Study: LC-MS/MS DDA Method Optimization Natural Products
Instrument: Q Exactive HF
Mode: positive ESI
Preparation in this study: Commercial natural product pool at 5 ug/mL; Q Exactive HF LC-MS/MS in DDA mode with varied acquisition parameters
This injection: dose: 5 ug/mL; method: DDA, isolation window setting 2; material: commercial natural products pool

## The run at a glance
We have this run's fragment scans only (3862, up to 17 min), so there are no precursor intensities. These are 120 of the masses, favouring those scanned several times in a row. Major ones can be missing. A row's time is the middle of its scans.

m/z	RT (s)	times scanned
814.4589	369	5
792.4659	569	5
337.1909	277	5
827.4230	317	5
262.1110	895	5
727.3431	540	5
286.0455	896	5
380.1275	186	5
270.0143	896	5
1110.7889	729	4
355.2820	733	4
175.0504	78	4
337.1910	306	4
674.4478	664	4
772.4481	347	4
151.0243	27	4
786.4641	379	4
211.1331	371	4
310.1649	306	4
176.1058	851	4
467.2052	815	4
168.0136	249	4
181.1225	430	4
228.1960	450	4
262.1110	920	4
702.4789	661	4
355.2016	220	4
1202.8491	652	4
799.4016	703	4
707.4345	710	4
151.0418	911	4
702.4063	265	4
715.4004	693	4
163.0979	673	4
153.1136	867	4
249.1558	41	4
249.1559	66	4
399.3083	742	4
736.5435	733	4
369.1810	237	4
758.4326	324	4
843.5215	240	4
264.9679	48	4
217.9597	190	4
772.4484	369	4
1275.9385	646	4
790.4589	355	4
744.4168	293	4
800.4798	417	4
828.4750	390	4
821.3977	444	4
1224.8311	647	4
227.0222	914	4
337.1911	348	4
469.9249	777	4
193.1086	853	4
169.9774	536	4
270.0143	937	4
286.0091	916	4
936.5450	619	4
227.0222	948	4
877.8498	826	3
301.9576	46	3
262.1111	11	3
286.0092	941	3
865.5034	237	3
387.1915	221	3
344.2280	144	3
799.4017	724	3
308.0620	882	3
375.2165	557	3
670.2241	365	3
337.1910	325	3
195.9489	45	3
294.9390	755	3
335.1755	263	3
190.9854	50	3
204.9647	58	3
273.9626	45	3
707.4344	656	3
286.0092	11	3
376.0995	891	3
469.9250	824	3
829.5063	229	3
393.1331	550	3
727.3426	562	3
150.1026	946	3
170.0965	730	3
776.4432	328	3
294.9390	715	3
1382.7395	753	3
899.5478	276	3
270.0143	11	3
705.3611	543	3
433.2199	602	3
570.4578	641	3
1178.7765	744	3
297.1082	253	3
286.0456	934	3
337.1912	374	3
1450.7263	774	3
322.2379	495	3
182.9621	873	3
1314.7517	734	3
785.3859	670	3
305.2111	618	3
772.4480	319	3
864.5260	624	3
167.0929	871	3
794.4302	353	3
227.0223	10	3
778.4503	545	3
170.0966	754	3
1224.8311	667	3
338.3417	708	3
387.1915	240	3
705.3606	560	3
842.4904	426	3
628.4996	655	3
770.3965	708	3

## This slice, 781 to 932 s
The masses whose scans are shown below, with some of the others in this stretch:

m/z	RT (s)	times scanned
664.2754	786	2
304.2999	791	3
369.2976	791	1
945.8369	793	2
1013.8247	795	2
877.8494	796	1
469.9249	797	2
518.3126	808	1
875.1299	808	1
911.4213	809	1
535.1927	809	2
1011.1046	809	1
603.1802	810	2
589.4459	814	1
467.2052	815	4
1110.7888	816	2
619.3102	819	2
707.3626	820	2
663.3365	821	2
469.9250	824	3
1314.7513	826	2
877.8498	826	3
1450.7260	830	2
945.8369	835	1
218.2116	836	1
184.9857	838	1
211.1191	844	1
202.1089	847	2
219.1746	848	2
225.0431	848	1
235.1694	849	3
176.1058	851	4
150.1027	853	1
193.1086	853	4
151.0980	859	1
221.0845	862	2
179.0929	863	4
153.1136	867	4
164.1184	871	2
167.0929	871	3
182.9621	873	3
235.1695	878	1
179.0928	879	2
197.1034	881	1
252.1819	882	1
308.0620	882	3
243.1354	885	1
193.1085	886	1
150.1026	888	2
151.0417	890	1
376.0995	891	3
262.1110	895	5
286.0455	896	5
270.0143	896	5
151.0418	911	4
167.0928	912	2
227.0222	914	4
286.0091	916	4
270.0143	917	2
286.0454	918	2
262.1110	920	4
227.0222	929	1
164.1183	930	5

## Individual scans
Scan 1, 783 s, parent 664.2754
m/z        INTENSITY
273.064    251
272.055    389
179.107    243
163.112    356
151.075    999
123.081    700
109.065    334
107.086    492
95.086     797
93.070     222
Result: Composition C36H42NO11+; not identified further. (p = 0.93).
Annotated peaks: 93.070 = C7H9+ | 95.086 = C7H11+ | 107.086 = C8H11+ | 109.065 = C7H9O+ | 123.081 = C8H11O+ | 151.075 = C9H11O2+ | 163.112 = C11H15O+ | 179.107 = C11H15O2+ | 273.064 = C14H11NO5+•

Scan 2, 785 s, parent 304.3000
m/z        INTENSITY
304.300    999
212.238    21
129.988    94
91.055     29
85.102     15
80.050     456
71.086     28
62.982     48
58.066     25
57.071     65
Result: Cetylpyridinium, CCCCCCCCCCCCCCCC[n+]1ccccc1 or a close isomer (C21H38N, [M]+). (p = 0.92).
Annotated peaks: 57.071 = C4H9+ | 58.066 = C3H8N+ | 71.086 = C5H11+ | 80.050 = C5H6N+ | 91.055 = C7H7+ | 212.238 = C14H30N+ | 304.300 = C21H38N+ precursor

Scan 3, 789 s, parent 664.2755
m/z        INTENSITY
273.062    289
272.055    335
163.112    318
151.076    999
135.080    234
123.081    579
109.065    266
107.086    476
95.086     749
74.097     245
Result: Composition C36H42NO11+; not identified further. (p = 0.93).
Annotated peaks: 74.097 = C4H12N+ | 95.086 = C7H11+ | 107.086 = C8H11+ | 109.065 = C7H9O+ | 123.081 = C8H11O+ | 135.080 = C9H11O+ | 151.076 = C9H11O2+ | 163.112 = C11H15O+ | 272.055 = C14H10NO5+

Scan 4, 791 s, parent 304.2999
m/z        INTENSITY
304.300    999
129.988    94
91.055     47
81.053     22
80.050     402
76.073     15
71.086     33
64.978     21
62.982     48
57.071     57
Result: Cetylpyridinium, CCCCCCCCCCCCCCCC[n+]1ccccc1 or a close isomer (C21H38N, [M]+). (p = 0.92). Likely class: Pyridines and derivatives.
Annotated peaks: 57.071 = C4H9+ | 71.086 = C5H11+ | 80.050 = C5H6N+ | 91.055 = C7H7+ | 304.300 = C21H38N+ precursor

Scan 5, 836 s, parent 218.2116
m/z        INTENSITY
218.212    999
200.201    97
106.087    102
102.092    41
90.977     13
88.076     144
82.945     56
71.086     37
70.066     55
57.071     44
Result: Composition C12H28NO2+; not identified further. (p = 1.00).
Annotated peaks: 57.071 = C4H9+ | 71.086 = C5H11+ | 200.201 = C12H26NO+ | 218.212 = C12H28NO2+ precursor

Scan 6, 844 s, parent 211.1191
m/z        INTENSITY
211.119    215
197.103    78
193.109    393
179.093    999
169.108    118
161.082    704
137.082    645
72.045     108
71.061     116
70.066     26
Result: C9H15N4O2+; most likely C9H14N4O2 as [M+H]+. No structure assigned. (p = 0.91).
Annotated peaks: 71.061 = C3H7N2+ | 72.045 = C3H6NO+ | 137.082 = C6H9N4+ | 161.082 = C8H9N4+ | 169.108 = C7H13N4O+ | 179.093 = C8H11N4O+ | 193.109 = C9H13N4O+ | 197.103 = C8H13N4O2+ | 211.119 = C9H15N4O2+ precursor

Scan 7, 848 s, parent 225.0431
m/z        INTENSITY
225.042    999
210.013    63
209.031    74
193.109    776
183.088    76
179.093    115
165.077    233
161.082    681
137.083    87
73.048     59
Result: Small ions: 161.082 C8H9N4+, 137.083 C6H9N4+.

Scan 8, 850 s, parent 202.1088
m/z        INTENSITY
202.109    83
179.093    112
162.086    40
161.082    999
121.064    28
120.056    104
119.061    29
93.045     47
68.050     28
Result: Composition C10H12N5+; not identified further. (p = 1.00).
Annotated peaks: 93.045 = C5H5N2+ | 120.056 = C6H6N3+ | 161.082 = C8H9N4+ | 202.109 = C10H12N5+ precursor

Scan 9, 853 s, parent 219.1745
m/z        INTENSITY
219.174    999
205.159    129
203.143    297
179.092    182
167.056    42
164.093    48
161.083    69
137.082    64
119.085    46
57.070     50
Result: Composition C15H23O+; not identified further. (p = 0.93).
Annotated peaks: 57.070 = C4H9+ | 119.085 = C9H11+ | 203.143 = C14H19O+ | 205.159 = C14H21O+ | 219.174 = C15H23O+ precursor

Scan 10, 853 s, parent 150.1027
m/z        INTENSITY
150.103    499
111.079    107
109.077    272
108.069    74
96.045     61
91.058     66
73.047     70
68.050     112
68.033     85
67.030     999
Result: Composition C8H12N3+; not identified further. (p = 0.99).
Annotated peaks: 67.030 = C3H3N2+ | 68.050 = C4H6N+ | 109.077 = C6H9N2+ | 150.103 = C8H12N3+ precursor

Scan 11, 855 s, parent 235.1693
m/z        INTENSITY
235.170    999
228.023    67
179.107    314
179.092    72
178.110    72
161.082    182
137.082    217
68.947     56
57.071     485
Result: C15H23O2+; most likely C15H22O2 as [M+H]+. No structure assigned. (p = 0.97).
Annotated peaks: 57.071 = C4H9+ | 179.107 = C11H15O2+ | 235.170 = C15H23O2+ precursor
Chance of each structure for C15H22O2 [M+H]+: 3,5-Ditert-butyl-4-hydroxybenzaldehyde, CC(C)(C)c1cc(C=O)cc(C(C)(C)C)c1O 47% | 3,5-Di-tert-butylsalicylaldehyde, CC(C)(C)c1cc(C=O)c(O)c(C(C)(C)C)c1 5% | other 48%

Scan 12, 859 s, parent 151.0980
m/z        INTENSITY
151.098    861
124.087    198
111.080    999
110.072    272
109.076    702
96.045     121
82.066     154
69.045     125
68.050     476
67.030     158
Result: Composition C7H11N4+; not identified further. (p = 0.93).
Annotated peaks: 67.030 = C3H3N2+ | 68.050 = C4H6N+ | 69.045 = C3H5N2+ | 82.066 = C5H8N+ | 109.076 = C6H9N2+ | 110.072 = C5H8N3+ | 124.087 = C6H10N3+ | 151.098 = C7H11N4+ precursor

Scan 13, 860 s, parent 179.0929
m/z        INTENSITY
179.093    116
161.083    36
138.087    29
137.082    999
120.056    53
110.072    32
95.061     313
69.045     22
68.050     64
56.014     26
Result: Composition C8H11N4O+; not identified further. (p = 1.00).
Annotated peaks: 68.050 = C4H6N+ | 95.061 = C5H7N2+ | 120.056 = C6H6N3+ | 137.082 = C6H9N4+ | 179.093 = C8H11N4O+ precursor

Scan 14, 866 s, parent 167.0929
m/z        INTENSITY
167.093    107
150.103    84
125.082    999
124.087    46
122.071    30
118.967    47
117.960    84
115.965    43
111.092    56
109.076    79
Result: C7H11N4O+; most likely C7H10N4O as [M+H]+. No structure assigned. (p = 0.92).
Annotated peaks: 109.076 = C6H9N2+ | 111.092 = C6H11N2+ | 124.087 = C6H10N3+ | 125.082 = C5H9N4+ | 167.093 = C7H11N4O+ precursor
Chance of each structure for C7H10N4O [M+H]+: CC(=O)Nc1nc(C)nc(C)n1 (in silico) 6% | CC(=O)Nc1nnc(C)c(C)n1 (in silico) 5% | N-[6-(methylamino)pyrimidin-4-yl]acetamide, CNc1cc(NC(C)=O)ncn1 4% | other 85%

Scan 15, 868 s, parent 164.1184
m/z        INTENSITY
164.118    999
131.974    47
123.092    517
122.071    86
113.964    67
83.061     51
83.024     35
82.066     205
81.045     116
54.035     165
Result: Composition C9H14N3+; not identified further. (p = 0.98).
Annotated peaks: 54.035 = C3H4N+ | 81.045 = C4H5N2+ | 82.066 = C5H8N+ | 83.061 = C4H7N2+ | 122.071 = C6H8N3+ | 123.092 = C7H11N2+ | 164.118 = C9H14N3+ precursor

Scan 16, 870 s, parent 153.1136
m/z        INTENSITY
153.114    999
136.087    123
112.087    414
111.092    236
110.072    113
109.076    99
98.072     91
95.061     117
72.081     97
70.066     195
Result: Composition C7H13N4+; not identified further. (p = 0.99).
Annotated peaks: 70.066 = C4H8N+ | 72.081 = C4H10N+ | 95.061 = C5H7N2+ | 98.072 = C4H8N3+ | 109.076 = C6H9N2+ | 110.072 = C5H8N3+ | 111.092 = C6H11N2+ | 112.087 = C5H10N3+ | 136.087 = C7H10N3+ | 153.114 = C7H13N4+ precursor

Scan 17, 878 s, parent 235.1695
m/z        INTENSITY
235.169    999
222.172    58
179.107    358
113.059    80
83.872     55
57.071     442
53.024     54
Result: C15H23O2+; most likely C15H22O2 as [M+H]+. No structure assigned. (p = 0.97).
Annotated peaks: 57.071 = C4H9+ | 113.059 = C6H9O2+ | 179.107 = C11H15O2+ | 235.169 = C15H23O2+ precursor
Chance of each structure for C15H22O2 [M+H]+: 3,5-Ditert-butyl-4-hydroxybenzaldehyde, CC(C)(C)c1cc(C=O)cc(C(C)(C)C)c1O 47% | 3,5-Di-tert-butylsalicylaldehyde, CC(C)(C)c1cc(C=O)c(O)c(C(C)(C)C)c1 3% | other 50%

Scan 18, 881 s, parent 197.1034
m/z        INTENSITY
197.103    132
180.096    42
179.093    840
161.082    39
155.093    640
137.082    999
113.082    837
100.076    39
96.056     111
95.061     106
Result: C8H13N4O2+; most likely C8H12N4O2 as [M+H]+. No structure assigned. (p = 0.99).
Annotated peaks: 95.061 = C5H7N2+ | 96.056 = C4H6N3+ | 113.082 = C4H9N4+ | 137.082 = C6H9N4+ | 155.093 = C6H11N4O+ | 179.093 = C8H11N4O+ | 197.103 = C8H13N4O2+ precursor

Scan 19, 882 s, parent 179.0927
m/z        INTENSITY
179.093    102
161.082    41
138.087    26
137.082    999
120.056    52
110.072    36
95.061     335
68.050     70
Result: Composition C8H11N4O+; not identified further. (p = 1.00).
Annotated peaks: 68.050 = C4H6N+ | 95.061 = C5H7N2+ | 120.056 = C6H6N3+ | 137.082 = C6H9N4+ | 161.082 = C8H9N4+ | 179.093 = C8H11N4O+ precursor

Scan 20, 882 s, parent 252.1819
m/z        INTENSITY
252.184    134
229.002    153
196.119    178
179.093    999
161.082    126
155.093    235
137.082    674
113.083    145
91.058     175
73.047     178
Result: C12H22N5O+; most likely C12H21N5O as [M+H]+. No structure assigned. (p = 0.93).
Annotated peaks: 113.083 = C4H9N4+ | 137.082 = C6H9N4+ | 155.093 = C6H11N4O+ | 179.093 = C8H11N4O+ | 196.119 = C8H14N5O+ | 252.184 = C12H22N5O+ precursor

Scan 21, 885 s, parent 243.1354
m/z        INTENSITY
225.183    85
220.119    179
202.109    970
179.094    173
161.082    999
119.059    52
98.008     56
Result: Composition C12H15N6+; not identified further. This ion alone may not settle the call. (p = 0.98).
Annotated peaks: 161.082 = C8H9N4+ | 202.109 = C10H12N5+

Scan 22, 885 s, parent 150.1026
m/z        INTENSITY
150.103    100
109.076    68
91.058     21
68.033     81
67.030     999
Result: Composition C8H12N3+; not identified further. (p = 0.99).
Annotated peaks: 67.030 = C3H3N2+ | 109.076 = C6H9N2+ | 150.103 = C8H12N3+ precursor

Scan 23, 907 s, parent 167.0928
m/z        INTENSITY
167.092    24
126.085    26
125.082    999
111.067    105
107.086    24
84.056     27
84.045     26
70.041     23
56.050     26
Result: Best ion formula, uncertain: C7H11N4O+. (p = 0.78).
Annotated peaks: 111.067 = C4H7N4+ | 125.082 = C5H9N4+ | 167.092 = C7H11N4O+ precursor

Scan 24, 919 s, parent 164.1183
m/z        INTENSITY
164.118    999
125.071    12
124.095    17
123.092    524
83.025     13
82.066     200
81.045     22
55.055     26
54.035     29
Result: Composition C9H14N3+; not identified further. (p = 0.99).
Annotated peaks: 54.035 = C3H4N+ | 55.055 = C4H7+ | 81.045 = C4H5N2+ | 82.066 = C5H8N+ | 123.092 = C7H11N2+ | 164.118 = C9H14N3+ precursor

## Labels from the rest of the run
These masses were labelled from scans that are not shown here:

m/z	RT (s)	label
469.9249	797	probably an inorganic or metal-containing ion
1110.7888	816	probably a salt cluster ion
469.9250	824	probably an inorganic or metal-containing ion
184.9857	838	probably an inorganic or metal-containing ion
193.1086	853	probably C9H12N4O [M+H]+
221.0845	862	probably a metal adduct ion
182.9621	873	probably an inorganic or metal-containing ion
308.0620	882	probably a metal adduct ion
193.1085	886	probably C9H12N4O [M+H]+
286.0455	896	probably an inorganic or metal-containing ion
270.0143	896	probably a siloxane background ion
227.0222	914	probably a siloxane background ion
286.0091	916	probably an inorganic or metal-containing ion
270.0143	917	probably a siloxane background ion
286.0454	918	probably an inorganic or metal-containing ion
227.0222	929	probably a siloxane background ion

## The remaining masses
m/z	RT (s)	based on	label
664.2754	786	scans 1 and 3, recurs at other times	C36H42NO11+ (perhaps background, or a peak's tail)
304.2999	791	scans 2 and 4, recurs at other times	Cetylpyridinium or an isomer, C21H38N [M]+, usually a lab contaminant (perhaps background, or a peak's tail)
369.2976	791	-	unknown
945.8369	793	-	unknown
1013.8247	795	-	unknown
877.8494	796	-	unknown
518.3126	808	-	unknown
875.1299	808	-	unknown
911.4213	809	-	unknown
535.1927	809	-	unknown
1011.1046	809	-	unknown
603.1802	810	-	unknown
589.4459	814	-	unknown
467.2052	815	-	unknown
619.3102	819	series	probably an ethoxylated polymer, in a series with steps of C2H4O
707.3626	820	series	probably an ethoxylated polymer, in a series with steps of C2H4O
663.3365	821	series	probably an ethoxylated polymer, in a series with steps of C2H4O
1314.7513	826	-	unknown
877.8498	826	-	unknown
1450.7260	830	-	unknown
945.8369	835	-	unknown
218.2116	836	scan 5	C12H28NO2+
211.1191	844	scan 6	probably C9H14N4O2 [M+H]+
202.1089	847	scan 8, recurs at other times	C10H12N5+ (perhaps background, or a peak's tail)
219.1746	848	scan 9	C15H23O+
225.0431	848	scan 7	unknown
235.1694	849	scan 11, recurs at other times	probably C15H22O2 [M+H]+ (perhaps background, or a peak's tail)
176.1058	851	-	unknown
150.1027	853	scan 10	C8H12N3+
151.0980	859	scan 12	C7H11N4+
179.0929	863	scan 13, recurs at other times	C8H11N4O+ (perhaps background, or a peak's tail)
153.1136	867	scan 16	C7H13N4+
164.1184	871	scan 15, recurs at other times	C9H14N3+ (perhaps background, or a peak's tail)
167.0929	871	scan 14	probably C7H10N4O [M+H]+
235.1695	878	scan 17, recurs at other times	probably C15H22O2 [M+H]+ (perhaps background, or a peak's tail)
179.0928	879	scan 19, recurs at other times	C8H11N4O+ (perhaps background, or a peak's tail)
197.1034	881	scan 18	probably C8H12N4O2 [M+H]+
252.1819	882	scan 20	probably C12H21N5O [M+H]+
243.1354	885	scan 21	probably C12H15N6+
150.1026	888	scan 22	C8H12N3+
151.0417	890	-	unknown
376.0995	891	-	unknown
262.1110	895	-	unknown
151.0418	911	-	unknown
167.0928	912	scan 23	tentatively C7H11N4O+
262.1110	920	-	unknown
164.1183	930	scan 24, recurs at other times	C9H14N3+ (perhaps background, or a peak's tail)